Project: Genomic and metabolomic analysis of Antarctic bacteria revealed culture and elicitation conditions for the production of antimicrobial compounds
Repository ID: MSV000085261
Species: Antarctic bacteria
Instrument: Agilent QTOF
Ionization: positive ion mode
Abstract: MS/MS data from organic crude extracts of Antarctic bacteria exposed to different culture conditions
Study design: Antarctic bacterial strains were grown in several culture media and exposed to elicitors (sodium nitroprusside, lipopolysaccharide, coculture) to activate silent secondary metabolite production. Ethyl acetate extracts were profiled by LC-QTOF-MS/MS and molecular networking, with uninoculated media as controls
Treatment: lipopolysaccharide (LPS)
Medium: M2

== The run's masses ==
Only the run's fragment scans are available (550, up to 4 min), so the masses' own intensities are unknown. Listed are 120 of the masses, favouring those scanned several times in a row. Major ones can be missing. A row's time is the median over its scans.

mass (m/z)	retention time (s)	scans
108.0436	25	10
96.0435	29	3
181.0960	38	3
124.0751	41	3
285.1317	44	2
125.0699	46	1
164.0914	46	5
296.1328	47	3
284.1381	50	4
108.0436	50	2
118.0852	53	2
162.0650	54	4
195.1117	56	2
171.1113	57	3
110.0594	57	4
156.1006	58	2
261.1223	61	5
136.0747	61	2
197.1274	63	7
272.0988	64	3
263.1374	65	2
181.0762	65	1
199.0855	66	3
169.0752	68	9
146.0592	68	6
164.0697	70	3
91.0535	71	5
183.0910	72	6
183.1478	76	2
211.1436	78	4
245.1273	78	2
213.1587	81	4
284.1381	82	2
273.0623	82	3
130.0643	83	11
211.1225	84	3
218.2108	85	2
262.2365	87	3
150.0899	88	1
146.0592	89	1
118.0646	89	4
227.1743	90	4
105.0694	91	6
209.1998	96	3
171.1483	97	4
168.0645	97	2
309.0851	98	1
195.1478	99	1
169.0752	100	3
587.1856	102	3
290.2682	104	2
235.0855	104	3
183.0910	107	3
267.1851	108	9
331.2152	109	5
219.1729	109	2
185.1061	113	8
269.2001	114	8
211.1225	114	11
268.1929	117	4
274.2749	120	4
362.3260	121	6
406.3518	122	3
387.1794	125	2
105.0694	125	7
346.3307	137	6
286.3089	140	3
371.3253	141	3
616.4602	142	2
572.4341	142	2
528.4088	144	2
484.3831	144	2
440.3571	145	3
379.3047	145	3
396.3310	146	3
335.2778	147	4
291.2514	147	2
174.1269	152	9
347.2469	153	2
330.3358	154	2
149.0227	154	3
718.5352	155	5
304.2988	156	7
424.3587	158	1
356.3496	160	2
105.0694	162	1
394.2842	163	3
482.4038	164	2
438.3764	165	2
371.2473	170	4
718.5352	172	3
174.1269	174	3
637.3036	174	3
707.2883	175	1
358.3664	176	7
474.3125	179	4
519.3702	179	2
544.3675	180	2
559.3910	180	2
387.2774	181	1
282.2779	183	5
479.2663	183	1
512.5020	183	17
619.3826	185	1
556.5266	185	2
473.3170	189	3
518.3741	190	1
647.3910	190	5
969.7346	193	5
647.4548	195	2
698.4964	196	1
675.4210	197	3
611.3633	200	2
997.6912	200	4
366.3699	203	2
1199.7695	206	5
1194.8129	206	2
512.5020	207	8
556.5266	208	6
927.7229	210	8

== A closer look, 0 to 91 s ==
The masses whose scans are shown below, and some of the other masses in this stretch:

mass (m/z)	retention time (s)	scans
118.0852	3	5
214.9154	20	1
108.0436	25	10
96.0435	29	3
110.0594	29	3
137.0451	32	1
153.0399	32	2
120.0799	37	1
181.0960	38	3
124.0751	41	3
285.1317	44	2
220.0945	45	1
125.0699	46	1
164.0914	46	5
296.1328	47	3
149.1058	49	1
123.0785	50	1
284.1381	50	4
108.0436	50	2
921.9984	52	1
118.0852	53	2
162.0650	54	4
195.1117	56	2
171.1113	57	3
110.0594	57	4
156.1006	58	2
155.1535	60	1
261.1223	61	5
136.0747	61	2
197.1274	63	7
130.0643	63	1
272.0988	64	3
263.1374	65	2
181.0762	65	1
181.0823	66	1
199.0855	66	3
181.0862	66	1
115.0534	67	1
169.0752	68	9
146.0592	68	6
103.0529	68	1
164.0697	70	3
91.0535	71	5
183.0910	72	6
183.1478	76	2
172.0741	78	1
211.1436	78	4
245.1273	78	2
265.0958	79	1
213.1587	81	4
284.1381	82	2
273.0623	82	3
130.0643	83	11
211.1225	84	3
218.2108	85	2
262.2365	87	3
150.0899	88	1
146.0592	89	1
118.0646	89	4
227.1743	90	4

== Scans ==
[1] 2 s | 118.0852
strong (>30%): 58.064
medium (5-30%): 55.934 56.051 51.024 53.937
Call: The ion is C5H12NO2+. (p = 0.98).
Fragment ions:
- 51.024: C4H3+
- 56.051: C3H6N+ (C2H6O2 lost)
- 58.064: C3H8N+ (C2H4O2 lost)

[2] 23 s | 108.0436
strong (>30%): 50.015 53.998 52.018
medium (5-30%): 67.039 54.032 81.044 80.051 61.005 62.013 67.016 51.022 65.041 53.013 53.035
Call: Likely formula C6H5NO ([M+H]+, ion C6H6NO+). (p = 0.92).
Fragment ions:
- 51.022: C4H3+ (C2H3NO lost)
- 52.018: C3H2N+ (C3H4O lost)
- 53.998: C2NO+ (C4H6 lost)
- 54.032: C3H4N+ (C3H2O lost)
- 67.016: C4H3O+ (C2H3N lost)
Possible structures for C6H5NO [M+H]+ (probability):
- 5-methylidenepyridin-2-one, C=C1C=CC(=O)N=C1 0.06
- 3-methylidenepyridin-2-one, C=C1C=CC=NC1=O 0.05
- not listed 0.89

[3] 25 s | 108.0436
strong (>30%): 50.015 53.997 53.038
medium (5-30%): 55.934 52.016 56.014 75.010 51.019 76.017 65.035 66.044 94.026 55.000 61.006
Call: Likely formula C6H5NO ([M+H]+, ion C6H6NO+). A better scan would help confirm this. (p = 0.88).
Fragment ions:
- 52.016: C3H2N+ (C3H4O lost)
- 53.038: C4H5+ (C2HNO lost)
- 53.997: C2NO+ (C4H6 lost)
- 56.014: C2H2NO+ (C4H4 lost)

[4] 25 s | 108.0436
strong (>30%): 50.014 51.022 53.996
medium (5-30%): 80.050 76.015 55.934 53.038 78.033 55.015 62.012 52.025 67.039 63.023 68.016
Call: Likely formula C6H5NO ([M+H]+, ion C6H6NO+). (p = 0.88).
Fragment ions:
- 51.022: C4H3+ (C2H3NO lost)
- 53.038: C4H5+ (C2HNO lost)
- 53.996: C2NO+ (C4H6 lost)
- 63.023: C5H3+ (CH3NO lost)
- 78.033: C5H4N+ (CH2O lost)
- 80.050: C5H6N+ (CO lost)

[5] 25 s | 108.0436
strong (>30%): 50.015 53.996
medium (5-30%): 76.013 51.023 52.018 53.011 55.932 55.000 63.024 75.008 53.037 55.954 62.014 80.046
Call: Likely formula C6H5NO ([M+H]+, ion C6H6NO+). (p = 0.88).
Fragment ions:
- 51.023: C4H3+ (C2H3NO lost)
- 53.037: C4H5+ (C2HNO lost)
- 53.996: C2NO+ (C4H6 lost)
- 63.024: C5H3+ (CH3NO lost)

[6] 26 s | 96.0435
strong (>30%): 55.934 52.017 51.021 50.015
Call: Likely formula C5H5NO ([M+H]+, ion C5H6NO+). (p = 0.89).
Fragment ions:
- 51.021: C4H3+ (CH3NO lost)
- 52.017: C3H2N+ (C2H4O lost)
Possible structures for C5H5NO [M+H]+ (probability):
- 2-Pyridone, O=c1cccc[nH]1 0.34
- pyran-4-imine, N=c1ccocc1 0.06
- 4-Pyridinol, O=c1cc[nH]cc1 0.05
- 3-hydroxypyridine, Oc1cccnc1 0.03
- not listed 0.52

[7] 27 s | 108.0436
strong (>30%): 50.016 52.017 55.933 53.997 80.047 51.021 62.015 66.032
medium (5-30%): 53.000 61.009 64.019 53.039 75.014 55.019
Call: Likely formula C6H5NO ([M+H]+, ion C6H6NO+). (p = 0.89).
Fragment ions:
- 52.017: C3H2N+ (C3H4O lost)
- 53.039: C4H5+ (C2HNO lost)
- 53.997: C2NO+ (C4H6 lost)
- 64.019: C4H2N+ (C2H4O lost)
- 66.032: C4H4N+ (C2H2O lost)

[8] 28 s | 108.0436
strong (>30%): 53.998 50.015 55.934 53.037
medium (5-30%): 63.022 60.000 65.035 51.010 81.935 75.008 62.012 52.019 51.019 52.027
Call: Likely formula C6H5NO ([M+H]+, ion C6H6NO+). (p = 0.88).
Fragment ions:
- 52.019: C3H2N+ (C3H4O lost)
- 53.037: C4H5+ (C2HNO lost)
- 53.998: C2NO+ (C4H6 lost)
- 63.022: C5H3+ (CH3NO lost)

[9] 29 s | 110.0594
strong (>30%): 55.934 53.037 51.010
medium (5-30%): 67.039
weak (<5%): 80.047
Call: The ion is C6H8NO+. (p = 0.92).
Fragment ions:
- 53.037: C4H5+ (C2H3NO lost)

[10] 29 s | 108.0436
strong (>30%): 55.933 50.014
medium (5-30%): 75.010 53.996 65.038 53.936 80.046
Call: Likely formula C6H5NO ([M+H]+, ion C6H6NO+). (p = 0.82).
Fragment ions:
- 53.996: C2NO+ (C4H6 lost)
- 65.038: C5H5+ (HNCO lost)
Possible structures for C6H5NO [M+H]+ (probability):
- Pyridine-3-carbaldehyde, O=Cc1cccnc1 0.17
- not listed 0.83

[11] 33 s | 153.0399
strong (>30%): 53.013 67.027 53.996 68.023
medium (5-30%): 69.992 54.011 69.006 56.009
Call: Likely formula C5H4N4O2 ([M+H]+, ion C5H5N4O2+). (p = 0.94).
Fragment ions:
- 53.013: C2HN2+
- 53.996: C2NO+ (C3H5N3O lost)
- 67.027: C3H3N2+ (C2H2N2O2 lost)
- 69.992: C2NO2+ (C3H5N3 lost)

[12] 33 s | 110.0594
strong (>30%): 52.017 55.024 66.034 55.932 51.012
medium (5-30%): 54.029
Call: Likely formula C6H7NO ([M+H]+, ion C6H8NO+). (p = 0.96).
Fragment ions:
- 52.017: C3H2N+ (C3H6O lost)
- 66.034: C4H4N+ (C2H4O lost)

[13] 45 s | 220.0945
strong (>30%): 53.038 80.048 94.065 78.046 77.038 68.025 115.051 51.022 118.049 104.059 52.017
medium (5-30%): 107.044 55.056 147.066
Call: Ion formula probably C12H14NO3+. A better scan would help confirm this. (p = 0.75).
Fragment ions:
- 51.022: C4H3+
- 52.017: C3H2N+
- 53.038: C4H5+
- 55.056: C4H7+
- 77.038: C6H5+
- 80.048: C5H6N+
- 94.065: C6H8N+
- 118.049: C4H8NO3+

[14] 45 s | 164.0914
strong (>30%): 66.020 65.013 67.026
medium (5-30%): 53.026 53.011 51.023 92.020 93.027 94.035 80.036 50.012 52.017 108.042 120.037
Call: [M+H]+ of C7H9N5, probably 6-dimethylaminopurine, CN(C)c1ncnc2nc[nH]c12. (p = 0.85).
Fragment ions:
- 51.023: C4H3+
- 52.017: C3H2N+
- 65.013: C3HN2+ (C4H9N3 lost)
Possible structures for C7H9N5 [M+H]+ (probability):
- 6-dimethylaminopurine, CN(C)c1ncnc2nc[nH]c12 0.85
- not listed 0.15

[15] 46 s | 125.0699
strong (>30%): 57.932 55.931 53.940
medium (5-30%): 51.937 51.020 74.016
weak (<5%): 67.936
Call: Ion formula probably C6H9N2O+. A better scan would help confirm this. Much of the strong signal is not assigned to this ion.

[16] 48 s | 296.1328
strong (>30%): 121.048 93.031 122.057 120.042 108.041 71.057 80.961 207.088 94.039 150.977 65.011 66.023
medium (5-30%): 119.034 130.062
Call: [M+H]+ of C12H17N5O4; best candidate, uncertain: N6,N6-Dimethyladenosine, CN(C)c1ncnc2c1ncn2C1OC(CO)C(O)C1O. (p = 0.58). Class: Purine nucleosides.
Fragment ions:
- 94.039: C4H4N3+
- 207.088: C9H11N4O2+ (C3H7NO2 lost)
Possible structures for C12H17N5O4 [M+H]+ (probability):
- N6,N6-Dimethyladenosine, CN(C)c1ncnc2c1ncn2C1OC(CO)C(O)C1O 0.58
- N(6),2'-O-dimethyladenosine, CNc1ncnc2c1ncn2C1OC(CO)C(O)C1OC 0.03
- not listed 0.39

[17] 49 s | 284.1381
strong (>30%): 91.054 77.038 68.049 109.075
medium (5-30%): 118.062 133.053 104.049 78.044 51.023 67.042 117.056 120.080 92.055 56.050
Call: Likely formula C16H17N3O2 ([M+H]+, ion C16H18N3O2+). (p = 0.78).
Fragment ions:
- 51.023: C4H3+
- 56.050: C3H6N+
- 68.049: C4H6N+
- 77.038: C6H5+
- 91.054: C7H7+
- 104.049: C7H6N+
- 109.075: C6H9N2+
- 118.062: C3H8N3O2+
- 120.080: C8H10N+

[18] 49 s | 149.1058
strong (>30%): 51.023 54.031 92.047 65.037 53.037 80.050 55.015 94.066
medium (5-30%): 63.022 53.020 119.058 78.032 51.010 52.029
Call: Likely formula C9H12N2 ([M+H]+, ion C9H13N2+). A better scan would help confirm this. (p = 0.77).
Fragment ions:
- 51.023: C4H3+ (C5H10N2 lost)
- 53.037: C4H5+ (C5H8N2 lost)
- 63.022: C5H3+ (C4H10N2 lost)
- 65.037: C5H5+ (C4H8N2 lost)
- 78.032: C5H4N+ (C4H9N lost)
- 80.050: C5H6N+ (C4H7N lost)
- 94.066: C6H8N+ (C3H5N lost)
- 119.058: C7H7N2+ (C2H6 lost)

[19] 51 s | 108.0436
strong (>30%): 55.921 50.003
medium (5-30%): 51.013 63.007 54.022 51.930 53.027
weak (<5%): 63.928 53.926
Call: Ion formula probably C6H6NO+. A better scan would help confirm this. Much of the strong signal is not assigned to this ion.

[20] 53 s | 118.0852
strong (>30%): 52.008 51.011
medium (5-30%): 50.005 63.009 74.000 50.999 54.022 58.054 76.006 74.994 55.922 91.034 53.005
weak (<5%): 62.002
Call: Ion formula probably C5H12NO2+. A better scan would help confirm this. Much of the strong signal is not assigned to this ion.

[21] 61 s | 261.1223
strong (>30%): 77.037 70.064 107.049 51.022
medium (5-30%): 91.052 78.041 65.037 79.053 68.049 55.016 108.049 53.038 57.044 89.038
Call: cyclo(tyrosyl-prolyl), O=C1NC(Cc2ccc(O)cc2)C(=O)N2CCCC12 or a close isomer (C14H16N2O3, [M+H]+). (p = 0.91). Class: Carboxylic acids and derivatives.
Fragment ions:
- 51.022: C4H3+
- 53.038: C4H5+
- 55.016: C3H3O+
- 57.044: C2H5N2+
- 65.037: C5H5+
- 68.049: C4H6N+
- 70.064: C4H8N+
- 77.037: C6H5+
- 79.053: C6H7+
- 89.038: C7H5+
- 107.049: C7H7O+

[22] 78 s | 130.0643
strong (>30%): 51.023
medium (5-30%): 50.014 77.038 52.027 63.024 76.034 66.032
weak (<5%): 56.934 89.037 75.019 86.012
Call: Formula C9H7N, ion [M+H]+. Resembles Quinoline (c1ccc2ncccc2c1) but not peak for peak; possibly an isomer. Class: Organoheterocyclic compounds > Quinolines and derivatives.
Fragment ions:
- 51.023: C4H3+ (C5H5N lost)
- 63.024: C5H3+ (C4H5N lost)
- 77.038: C6H5+ (C3H3N lost)

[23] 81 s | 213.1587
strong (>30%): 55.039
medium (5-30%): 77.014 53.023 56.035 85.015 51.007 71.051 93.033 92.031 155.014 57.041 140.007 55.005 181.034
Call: Ion formula probably C11H21N2O2+. A better scan would help confirm this. Much of the strong signal is not assigned to this ion.

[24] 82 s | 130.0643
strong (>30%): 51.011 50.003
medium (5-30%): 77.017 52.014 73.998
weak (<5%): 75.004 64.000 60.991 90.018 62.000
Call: [M+H]+ of C9H7N, probably Quinoline, c1ccc2ncccc2c1. (p = 0.74).
Fragment ions:
- 50.003: C3N+ (C6H8 lost)
Possible structures for C9H7N [M+H]+ (probability):
- Quinoline, c1ccc2ncccc2c1 0.74
- Isoquinoline, c1ccc2cnccc2c1 0.06
- not listed 0.20

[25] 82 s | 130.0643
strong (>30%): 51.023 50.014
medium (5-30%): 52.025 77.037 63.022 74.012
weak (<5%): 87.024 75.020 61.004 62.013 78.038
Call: Neutral formula C9H7N ([M+H]+); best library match Quinoline, SMILES c1ccc2ncccc2c1. Belongs to Organoheterocyclic compounds > Quinolines and derivatives.
Fragment ions:
- 51.023: C4H3+ (C5H5N lost)
- 63.022: C5H3+ (C4H5N lost)

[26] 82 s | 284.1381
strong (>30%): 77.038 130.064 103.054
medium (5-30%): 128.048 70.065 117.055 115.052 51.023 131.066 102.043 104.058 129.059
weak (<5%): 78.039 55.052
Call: Formula C16H17N3O2, ion [M+H]+. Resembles cyclo(L-Trp-L-Pro) (O=C1NC(Cc2c[nH]c3ccccc23)C(=O)N2CCCC12) but not peak for peak; possibly an isomer. Class: Organic acids and derivatives > Carboxylic acids and derivatives.
Fragment ions:
- 51.023: C4H3+
- 70.065: C4H8N+
- 77.038: C6H5+
- 103.054: C8H7+
- 115.052: C9H7+
- 128.048: C9H6N+
- 130.064: C9H8N+

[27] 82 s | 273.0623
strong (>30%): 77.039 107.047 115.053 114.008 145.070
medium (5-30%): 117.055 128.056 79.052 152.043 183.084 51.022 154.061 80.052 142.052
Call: Low-mass fragments fit 77.039 C6H5+.

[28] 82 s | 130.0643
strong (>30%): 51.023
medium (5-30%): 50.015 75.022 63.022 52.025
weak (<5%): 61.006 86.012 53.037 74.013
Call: Formula C9H7N, ion [M+H]+. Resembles Quinoline (c1ccc2ncccc2c1) but not peak for peak; possibly an isomer. Compound class: Quinolines and derivatives.
Fragment ions:
- 51.023: C4H3+ (C5H5N lost)
- 63.022: C5H3+ (C4H5N lost)

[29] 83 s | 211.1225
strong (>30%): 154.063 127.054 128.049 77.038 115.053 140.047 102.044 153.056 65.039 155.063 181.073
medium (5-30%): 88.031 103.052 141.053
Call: Ion formula probably C14H15N2+. A better scan would help confirm this.

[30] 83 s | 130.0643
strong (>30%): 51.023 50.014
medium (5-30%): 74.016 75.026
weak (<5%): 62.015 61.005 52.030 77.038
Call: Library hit: Quinoline; C9H7N; [M+H]+; c1ccc2ncccc2c1. Compound class: Quinolines and derivatives.
Fragment ions:
- 51.023: C4H3+ (C5H5N lost)
- 77.038: C6H5+ phenyl

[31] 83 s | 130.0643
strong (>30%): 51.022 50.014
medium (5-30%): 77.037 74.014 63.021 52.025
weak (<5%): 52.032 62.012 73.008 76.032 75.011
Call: Putatively Quinoline (C9H7N, [M+H]+): c1ccc2ncccc2c1. Compound class: Quinolines and derivatives.
Fragment ions:
- 51.022: C4H3+ (C5H5N lost)
- 63.021: C5H3+ (C4H5N lost)
- 77.037: C6H5+ phenyl

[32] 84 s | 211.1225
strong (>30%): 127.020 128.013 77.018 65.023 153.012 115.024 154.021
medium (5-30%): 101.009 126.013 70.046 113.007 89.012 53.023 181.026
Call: Ion formula probably C14H15N2+. A better scan would help confirm this. Much of the strong signal is not assigned to this ion.

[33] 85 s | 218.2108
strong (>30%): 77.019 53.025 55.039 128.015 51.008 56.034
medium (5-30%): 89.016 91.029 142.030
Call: Ion formula probably C12H28NO2+. A better scan would help confirm this. Much of the strong signal is not assigned to this ion.

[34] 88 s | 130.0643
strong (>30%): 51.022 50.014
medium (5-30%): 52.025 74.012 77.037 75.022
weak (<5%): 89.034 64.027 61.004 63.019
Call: [M+H]+ of Quinoline (C9H7N); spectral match. c1ccc2ncccc2c1. Class: Organoheterocyclic compounds / Quinolines and derivatives.
Fragment ions:
- 51.022: C4H3+ (C5H5N lost)
- 77.037: C6H5+ phenyl

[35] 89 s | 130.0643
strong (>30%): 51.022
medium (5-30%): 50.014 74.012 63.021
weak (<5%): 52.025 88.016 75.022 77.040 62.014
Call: C9H7N, seen as [M+H]+. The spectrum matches Quinoline, c1ccc2ncccc2c1 (MSI level 2). Regioisomers cannot be ruled out by MS2. Class: Organoheterocyclic compounds / Quinolines and derivatives.
Fragment ions:
- 51.022: C4H3+ (C5H5N lost)
- 63.021: C5H3+ (C4H5N lost)

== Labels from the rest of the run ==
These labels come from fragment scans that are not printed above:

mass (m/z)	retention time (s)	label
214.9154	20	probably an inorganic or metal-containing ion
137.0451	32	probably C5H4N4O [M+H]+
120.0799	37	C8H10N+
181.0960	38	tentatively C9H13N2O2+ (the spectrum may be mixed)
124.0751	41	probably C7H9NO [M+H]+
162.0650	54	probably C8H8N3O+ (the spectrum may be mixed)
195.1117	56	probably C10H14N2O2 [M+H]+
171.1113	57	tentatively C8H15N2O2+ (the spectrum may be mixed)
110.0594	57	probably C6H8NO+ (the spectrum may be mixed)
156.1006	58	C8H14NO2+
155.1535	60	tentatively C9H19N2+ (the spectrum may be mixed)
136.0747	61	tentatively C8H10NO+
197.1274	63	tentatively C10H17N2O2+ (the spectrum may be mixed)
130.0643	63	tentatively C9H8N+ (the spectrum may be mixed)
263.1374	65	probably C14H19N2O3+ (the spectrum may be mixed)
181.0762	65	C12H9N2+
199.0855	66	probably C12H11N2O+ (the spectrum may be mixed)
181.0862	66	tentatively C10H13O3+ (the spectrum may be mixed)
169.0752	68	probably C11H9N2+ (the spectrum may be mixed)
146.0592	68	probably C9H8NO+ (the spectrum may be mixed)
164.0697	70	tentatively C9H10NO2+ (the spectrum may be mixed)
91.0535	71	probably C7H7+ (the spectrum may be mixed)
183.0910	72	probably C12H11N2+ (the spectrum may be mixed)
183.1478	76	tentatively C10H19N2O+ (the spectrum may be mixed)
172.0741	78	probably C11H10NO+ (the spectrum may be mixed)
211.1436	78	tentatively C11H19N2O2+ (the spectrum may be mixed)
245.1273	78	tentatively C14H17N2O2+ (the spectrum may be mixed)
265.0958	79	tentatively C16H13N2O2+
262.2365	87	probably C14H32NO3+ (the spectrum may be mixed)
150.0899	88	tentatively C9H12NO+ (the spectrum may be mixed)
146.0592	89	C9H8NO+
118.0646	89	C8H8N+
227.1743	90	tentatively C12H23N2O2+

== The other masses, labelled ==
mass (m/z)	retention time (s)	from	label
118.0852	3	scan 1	C5H12NO2+
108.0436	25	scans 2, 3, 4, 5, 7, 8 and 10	probably C6H5NO [M+H]+
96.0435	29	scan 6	probably C5H5NO [M+H]+
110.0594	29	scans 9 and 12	probably C6H7NO [M+H]+
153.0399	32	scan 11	probably C5H4N4O2 [M+H]+
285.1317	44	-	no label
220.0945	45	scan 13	tentatively C12H14NO3+
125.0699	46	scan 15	tentatively C6H9N2O+ (the spectrum may be mixed)
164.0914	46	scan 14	likely 6-dimethylaminopurine, C7H9N5 [M+H]+
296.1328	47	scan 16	tentatively N6,N6-Dimethyladenosine, C12H17N5O4 [M+H]+
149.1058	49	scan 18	probably C9H12N2 [M+H]+
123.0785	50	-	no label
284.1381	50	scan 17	probably C16H17N3O2 [M+H]+
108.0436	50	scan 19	tentatively C6H6NO+ (the spectrum may be mixed)
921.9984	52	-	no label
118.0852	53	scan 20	tentatively C5H12NO2+ (the spectrum may be mixed)
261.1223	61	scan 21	cyclo(tyrosyl-prolyl) or an isomer, C14H16N2O3 [M+H]+
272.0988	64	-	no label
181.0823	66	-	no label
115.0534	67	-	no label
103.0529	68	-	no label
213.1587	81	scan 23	tentatively C11H21N2O2+ (the spectrum may be mixed)
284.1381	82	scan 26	tentatively cyclo(L-Trp-L-Pro) or an isomer, C16H17N3O2 [M+H]+
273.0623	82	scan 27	no label
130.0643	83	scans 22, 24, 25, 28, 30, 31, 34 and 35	likely Quinoline, C9H7N [M+H]+
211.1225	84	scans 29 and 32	tentatively C14H15N2+
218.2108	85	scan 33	tentatively C12H28NO2+ (the spectrum may be mixed)